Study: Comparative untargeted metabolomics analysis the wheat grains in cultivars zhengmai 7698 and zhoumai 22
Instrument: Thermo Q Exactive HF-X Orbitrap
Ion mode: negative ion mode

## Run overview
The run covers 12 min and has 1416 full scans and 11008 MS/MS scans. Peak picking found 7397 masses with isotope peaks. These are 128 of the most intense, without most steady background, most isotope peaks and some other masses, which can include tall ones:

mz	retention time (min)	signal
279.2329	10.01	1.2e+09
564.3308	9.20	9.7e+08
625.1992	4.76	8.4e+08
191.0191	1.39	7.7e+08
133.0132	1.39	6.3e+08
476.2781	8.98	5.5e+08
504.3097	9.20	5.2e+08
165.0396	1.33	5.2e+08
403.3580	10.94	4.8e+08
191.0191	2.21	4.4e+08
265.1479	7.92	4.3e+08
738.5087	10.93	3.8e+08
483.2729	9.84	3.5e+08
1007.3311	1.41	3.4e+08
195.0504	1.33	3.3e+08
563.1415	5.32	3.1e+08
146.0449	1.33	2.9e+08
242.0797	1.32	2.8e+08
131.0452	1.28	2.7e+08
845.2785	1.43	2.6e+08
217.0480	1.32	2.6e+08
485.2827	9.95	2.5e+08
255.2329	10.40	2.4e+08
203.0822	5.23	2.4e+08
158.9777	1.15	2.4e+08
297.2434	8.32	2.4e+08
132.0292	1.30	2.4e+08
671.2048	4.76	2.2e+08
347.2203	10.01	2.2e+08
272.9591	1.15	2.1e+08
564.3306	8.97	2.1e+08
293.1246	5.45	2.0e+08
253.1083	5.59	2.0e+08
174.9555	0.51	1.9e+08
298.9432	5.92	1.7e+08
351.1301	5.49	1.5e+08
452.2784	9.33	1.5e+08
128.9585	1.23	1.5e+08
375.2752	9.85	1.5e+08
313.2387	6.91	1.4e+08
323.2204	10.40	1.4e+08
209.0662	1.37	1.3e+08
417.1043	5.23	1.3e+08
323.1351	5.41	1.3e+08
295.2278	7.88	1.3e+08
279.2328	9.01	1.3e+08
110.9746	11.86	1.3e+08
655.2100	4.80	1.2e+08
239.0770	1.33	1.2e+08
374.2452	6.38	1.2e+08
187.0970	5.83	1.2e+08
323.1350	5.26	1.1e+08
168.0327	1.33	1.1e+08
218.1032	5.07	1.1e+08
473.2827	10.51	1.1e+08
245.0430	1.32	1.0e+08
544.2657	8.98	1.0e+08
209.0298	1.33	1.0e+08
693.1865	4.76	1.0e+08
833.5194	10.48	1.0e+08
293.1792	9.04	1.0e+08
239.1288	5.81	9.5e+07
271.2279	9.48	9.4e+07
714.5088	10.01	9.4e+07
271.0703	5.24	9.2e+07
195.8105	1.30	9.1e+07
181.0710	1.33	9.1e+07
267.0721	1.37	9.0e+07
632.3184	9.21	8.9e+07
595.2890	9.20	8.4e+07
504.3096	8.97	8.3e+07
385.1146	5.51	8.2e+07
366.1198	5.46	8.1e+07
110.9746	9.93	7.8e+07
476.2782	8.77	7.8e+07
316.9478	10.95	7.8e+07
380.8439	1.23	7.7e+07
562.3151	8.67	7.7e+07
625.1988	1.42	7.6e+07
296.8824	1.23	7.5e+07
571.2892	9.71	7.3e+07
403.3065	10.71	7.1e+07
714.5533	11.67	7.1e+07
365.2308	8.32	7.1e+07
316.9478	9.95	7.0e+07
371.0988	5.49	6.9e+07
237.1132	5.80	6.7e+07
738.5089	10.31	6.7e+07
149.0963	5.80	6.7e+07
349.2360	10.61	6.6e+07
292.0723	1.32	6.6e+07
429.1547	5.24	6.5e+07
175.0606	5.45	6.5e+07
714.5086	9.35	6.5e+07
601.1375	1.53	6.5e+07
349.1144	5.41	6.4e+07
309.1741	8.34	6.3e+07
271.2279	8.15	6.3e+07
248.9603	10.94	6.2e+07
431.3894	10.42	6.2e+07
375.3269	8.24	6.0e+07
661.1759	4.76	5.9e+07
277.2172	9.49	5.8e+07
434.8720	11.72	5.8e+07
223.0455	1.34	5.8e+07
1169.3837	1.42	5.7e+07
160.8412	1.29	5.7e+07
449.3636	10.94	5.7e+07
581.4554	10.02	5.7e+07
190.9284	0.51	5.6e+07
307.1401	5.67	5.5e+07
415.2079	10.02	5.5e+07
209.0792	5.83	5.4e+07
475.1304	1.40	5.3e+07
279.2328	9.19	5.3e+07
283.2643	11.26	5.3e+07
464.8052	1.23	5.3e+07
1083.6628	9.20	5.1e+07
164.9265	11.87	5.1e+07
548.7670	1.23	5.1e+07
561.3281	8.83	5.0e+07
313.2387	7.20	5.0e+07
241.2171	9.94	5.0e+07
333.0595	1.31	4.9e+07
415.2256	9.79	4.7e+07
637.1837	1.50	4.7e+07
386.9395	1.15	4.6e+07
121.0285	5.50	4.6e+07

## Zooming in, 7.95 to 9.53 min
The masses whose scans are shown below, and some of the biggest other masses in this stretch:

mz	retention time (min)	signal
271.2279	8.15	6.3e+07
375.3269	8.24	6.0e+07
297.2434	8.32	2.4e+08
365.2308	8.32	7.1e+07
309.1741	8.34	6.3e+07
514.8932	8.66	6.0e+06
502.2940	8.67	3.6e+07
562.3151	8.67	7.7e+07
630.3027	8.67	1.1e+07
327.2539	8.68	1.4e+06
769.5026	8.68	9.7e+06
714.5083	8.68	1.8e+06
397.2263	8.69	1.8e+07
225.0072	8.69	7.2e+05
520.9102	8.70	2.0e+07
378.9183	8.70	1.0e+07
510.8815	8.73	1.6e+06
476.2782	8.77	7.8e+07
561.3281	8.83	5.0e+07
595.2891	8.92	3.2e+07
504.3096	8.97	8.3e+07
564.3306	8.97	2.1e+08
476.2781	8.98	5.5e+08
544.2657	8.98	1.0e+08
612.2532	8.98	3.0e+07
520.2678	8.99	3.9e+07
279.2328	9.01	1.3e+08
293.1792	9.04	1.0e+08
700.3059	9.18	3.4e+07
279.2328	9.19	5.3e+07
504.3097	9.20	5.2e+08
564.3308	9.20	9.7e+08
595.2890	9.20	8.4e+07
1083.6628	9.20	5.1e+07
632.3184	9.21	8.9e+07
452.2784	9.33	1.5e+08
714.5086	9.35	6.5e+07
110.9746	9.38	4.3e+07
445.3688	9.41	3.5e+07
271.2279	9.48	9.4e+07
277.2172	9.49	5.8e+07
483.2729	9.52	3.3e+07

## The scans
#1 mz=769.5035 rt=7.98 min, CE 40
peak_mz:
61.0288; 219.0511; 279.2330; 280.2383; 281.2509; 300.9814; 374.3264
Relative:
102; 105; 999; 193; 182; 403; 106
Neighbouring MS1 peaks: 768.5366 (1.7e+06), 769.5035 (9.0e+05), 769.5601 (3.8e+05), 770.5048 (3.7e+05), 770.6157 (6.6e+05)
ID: Best ion formula, uncertain: C42H74O10P-. This scan alone may not settle the call.

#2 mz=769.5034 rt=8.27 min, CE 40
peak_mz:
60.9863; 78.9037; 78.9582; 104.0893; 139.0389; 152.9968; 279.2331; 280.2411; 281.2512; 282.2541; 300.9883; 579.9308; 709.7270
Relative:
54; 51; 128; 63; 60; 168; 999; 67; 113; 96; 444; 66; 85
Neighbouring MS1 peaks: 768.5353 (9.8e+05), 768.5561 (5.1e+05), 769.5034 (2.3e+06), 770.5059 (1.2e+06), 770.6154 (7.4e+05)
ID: Best ion formula, uncertain: C42H74O10P-. This scan alone may not settle the call.

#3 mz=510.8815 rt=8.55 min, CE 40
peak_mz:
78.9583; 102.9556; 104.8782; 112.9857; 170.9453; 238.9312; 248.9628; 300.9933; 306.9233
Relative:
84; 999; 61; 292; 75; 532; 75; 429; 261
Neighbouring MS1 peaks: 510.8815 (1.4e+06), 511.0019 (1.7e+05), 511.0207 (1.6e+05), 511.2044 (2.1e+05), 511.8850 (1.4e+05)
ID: Reads as inorganic or metal-containing ion. Confidence 0.80.

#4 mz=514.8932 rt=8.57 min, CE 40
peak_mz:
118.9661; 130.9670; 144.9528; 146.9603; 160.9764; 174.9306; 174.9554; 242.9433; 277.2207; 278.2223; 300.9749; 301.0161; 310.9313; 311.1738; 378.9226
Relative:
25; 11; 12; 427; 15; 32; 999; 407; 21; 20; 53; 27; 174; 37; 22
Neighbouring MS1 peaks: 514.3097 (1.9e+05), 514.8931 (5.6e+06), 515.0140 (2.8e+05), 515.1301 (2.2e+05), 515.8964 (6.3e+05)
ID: Reads as inorganic or metal-containing ion. This scan alone may not settle the call. Confidence 0.78.

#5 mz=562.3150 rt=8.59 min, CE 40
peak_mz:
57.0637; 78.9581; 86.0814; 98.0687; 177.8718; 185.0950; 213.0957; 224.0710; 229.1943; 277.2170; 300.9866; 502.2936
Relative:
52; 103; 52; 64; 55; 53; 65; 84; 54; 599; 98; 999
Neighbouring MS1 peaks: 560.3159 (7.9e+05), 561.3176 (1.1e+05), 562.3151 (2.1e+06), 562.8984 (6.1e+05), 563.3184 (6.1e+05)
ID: lysophosphatidylcholine; LPC 18:3; C26H48NO7P; [M+HCOO]-. Double-bond position and branching are not determined.
Assigned peaks: 78.9581 = O3P-; 185.0950 = C13H13O-; 224.0710 = C14H10NO2-; 229.1943 = C17H25-

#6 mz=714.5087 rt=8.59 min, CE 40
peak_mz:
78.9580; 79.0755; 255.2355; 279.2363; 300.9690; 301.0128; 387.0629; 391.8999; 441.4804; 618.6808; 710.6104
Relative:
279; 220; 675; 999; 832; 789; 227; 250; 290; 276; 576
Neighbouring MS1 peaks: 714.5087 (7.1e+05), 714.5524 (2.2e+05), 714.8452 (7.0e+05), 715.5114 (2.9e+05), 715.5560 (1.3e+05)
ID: Best ion formula, uncertain: C39H73NO8P-. Some main peaks are unassigned, so the spectrum may be mixed. The spectrum may be mixed.

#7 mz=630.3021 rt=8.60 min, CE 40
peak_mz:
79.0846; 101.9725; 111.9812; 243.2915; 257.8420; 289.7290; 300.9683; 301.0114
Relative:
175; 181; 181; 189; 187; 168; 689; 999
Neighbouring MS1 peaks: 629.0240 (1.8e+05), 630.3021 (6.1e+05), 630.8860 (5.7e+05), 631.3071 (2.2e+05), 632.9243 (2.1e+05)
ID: Comes out with scan 5, and together they fit one molecule, C26H48NO7P, as [M+HCOO]- there and [M+HCOO+HCOONa]- here. That would make the ion C28H50NNaO11P-.

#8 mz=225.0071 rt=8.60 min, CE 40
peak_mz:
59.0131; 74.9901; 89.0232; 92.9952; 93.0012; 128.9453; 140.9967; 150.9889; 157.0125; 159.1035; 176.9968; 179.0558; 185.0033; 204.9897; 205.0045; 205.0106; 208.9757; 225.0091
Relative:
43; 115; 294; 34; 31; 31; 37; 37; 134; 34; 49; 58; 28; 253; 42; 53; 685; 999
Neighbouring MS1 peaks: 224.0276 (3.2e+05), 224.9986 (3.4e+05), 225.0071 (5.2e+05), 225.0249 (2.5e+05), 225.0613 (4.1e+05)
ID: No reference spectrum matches. No formula scored well. The spectrum may be mixed.

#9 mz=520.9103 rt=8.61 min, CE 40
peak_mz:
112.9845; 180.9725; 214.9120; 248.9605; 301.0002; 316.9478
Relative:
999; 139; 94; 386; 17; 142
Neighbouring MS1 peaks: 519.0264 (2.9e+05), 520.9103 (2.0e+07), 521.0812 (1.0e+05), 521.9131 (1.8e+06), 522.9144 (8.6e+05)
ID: Reads as inorganic or metal-containing ion. Confidence 0.80.

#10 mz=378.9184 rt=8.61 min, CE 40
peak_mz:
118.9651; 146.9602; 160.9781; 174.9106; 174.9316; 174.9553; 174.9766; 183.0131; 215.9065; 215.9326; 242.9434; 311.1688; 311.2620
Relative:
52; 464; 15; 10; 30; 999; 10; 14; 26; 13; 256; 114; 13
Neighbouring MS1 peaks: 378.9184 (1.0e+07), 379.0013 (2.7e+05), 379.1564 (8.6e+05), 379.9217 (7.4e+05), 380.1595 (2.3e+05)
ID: Reads as inorganic or metal-containing ion. Confidence 0.80.

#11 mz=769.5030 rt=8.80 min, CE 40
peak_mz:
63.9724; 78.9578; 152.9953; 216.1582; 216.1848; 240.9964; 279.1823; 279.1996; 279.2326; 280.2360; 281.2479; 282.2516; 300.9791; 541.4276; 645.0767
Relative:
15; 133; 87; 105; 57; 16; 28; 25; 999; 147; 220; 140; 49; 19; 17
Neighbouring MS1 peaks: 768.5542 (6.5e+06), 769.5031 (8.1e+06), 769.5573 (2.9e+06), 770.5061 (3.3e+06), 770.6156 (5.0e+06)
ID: phosphatidylglycerol (or its isomer BMP); PG 18:2_18:2; C42H75O10P; [M-H]-. Double-bond positions are not determined.
Assigned peaks: 78.9578 = O3P-; 152.9953 = C3H6O5P-

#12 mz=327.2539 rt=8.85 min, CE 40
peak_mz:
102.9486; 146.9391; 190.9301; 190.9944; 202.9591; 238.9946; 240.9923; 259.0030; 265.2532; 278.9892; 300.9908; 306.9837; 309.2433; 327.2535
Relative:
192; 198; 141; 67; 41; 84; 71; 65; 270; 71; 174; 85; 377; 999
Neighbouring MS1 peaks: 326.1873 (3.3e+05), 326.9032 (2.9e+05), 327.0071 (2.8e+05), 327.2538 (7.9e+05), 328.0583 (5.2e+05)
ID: The ion is C19H35O4-. This scan alone may not settle the call. The spectrum may be mixed.

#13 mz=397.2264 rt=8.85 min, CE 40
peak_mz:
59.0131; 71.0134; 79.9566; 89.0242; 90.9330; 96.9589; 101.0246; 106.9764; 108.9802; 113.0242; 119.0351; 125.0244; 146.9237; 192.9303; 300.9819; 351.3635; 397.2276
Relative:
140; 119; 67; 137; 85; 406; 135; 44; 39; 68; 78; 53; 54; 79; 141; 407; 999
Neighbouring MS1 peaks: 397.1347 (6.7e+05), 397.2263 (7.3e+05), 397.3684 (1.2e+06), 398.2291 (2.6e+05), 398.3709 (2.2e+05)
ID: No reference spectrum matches. No formula scored well. The spectrum may be mixed.

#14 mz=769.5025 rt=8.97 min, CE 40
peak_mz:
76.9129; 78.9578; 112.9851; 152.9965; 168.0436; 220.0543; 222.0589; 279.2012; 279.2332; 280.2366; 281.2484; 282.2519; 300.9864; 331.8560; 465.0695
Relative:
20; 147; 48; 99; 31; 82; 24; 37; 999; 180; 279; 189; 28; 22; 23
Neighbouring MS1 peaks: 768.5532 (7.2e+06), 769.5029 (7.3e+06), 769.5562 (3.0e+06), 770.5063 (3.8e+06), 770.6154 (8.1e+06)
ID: The ion is C42H74O10P-. This scan alone may not settle the call.

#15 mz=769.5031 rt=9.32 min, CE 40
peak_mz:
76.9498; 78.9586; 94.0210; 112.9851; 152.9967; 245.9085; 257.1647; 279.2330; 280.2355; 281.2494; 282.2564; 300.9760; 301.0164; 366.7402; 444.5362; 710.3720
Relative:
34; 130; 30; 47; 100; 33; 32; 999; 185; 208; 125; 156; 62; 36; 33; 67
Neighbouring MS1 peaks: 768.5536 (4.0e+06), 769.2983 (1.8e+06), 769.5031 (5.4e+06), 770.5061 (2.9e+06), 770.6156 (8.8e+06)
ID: The ion is C42H74O10P-. This scan alone may not settle the call.

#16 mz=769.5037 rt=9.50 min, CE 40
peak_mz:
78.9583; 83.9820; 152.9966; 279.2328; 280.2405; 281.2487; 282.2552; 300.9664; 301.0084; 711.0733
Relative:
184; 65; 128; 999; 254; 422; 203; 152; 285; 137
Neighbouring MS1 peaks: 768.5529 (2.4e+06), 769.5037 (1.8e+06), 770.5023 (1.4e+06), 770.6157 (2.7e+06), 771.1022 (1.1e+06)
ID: The ion is C42H74O10P-.

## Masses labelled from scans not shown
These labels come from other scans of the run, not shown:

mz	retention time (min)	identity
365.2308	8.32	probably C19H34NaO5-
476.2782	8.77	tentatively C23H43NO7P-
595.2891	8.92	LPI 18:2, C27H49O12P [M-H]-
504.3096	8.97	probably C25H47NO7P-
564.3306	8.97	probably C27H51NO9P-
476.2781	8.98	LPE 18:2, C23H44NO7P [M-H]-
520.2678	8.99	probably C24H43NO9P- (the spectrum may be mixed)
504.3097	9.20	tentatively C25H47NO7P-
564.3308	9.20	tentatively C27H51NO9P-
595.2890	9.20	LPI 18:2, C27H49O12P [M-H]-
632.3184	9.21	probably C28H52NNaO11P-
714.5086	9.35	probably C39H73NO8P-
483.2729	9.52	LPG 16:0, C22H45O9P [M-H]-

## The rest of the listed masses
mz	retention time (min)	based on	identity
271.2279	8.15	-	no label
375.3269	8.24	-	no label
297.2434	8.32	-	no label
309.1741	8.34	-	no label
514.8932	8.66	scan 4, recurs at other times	probably an inorganic or metal-containing ion (perhaps background, or a peak's tail)
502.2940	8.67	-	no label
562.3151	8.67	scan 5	LPC 18:3, C26H48NO7P [M+HCOO]-
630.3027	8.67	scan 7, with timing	probably [M+HCOO+HCOONa]- of the molecule that gives 562.3151 (LPC 18:3)
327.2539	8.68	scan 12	probably C19H35O4- (the spectrum may be mixed)
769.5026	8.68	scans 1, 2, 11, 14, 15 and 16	PG 18:2_18:2 or its isomer BMP, C42H75O10P [M-H]-
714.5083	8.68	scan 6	tentatively C39H73NO8P- (the spectrum may be mixed)
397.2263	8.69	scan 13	no label
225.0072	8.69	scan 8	no label
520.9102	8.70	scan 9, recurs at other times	probably an inorganic or metal-containing ion (perhaps background, or a peak's tail)
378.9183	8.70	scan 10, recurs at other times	probably an inorganic or metal-containing ion (perhaps background, or a peak's tail)
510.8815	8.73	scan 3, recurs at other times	probably an inorganic or metal-containing ion (perhaps background, or a peak's tail)
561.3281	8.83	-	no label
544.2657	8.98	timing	probably [M-H+HCOONa]- of the molecule that gives 476.2781 (LPE 18:2)
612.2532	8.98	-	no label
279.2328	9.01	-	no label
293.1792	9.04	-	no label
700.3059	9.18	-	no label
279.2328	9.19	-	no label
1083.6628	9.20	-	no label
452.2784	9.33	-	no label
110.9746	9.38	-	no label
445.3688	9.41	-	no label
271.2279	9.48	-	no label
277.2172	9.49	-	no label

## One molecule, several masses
- At 8.67 min, 2 masses probably come from one molecule, LPC 18:3 (C26H48NO7P): 562.3151 [M+HCOO]- and 630.3027 [M+HCOO+HCOONa]-.
- At 8.98 min, 2 masses probably come from one molecule, LPE 18:2 (C23H44NO7P): 476.2781 [M-H]- and 544.2657 [M-H+HCOONa]-.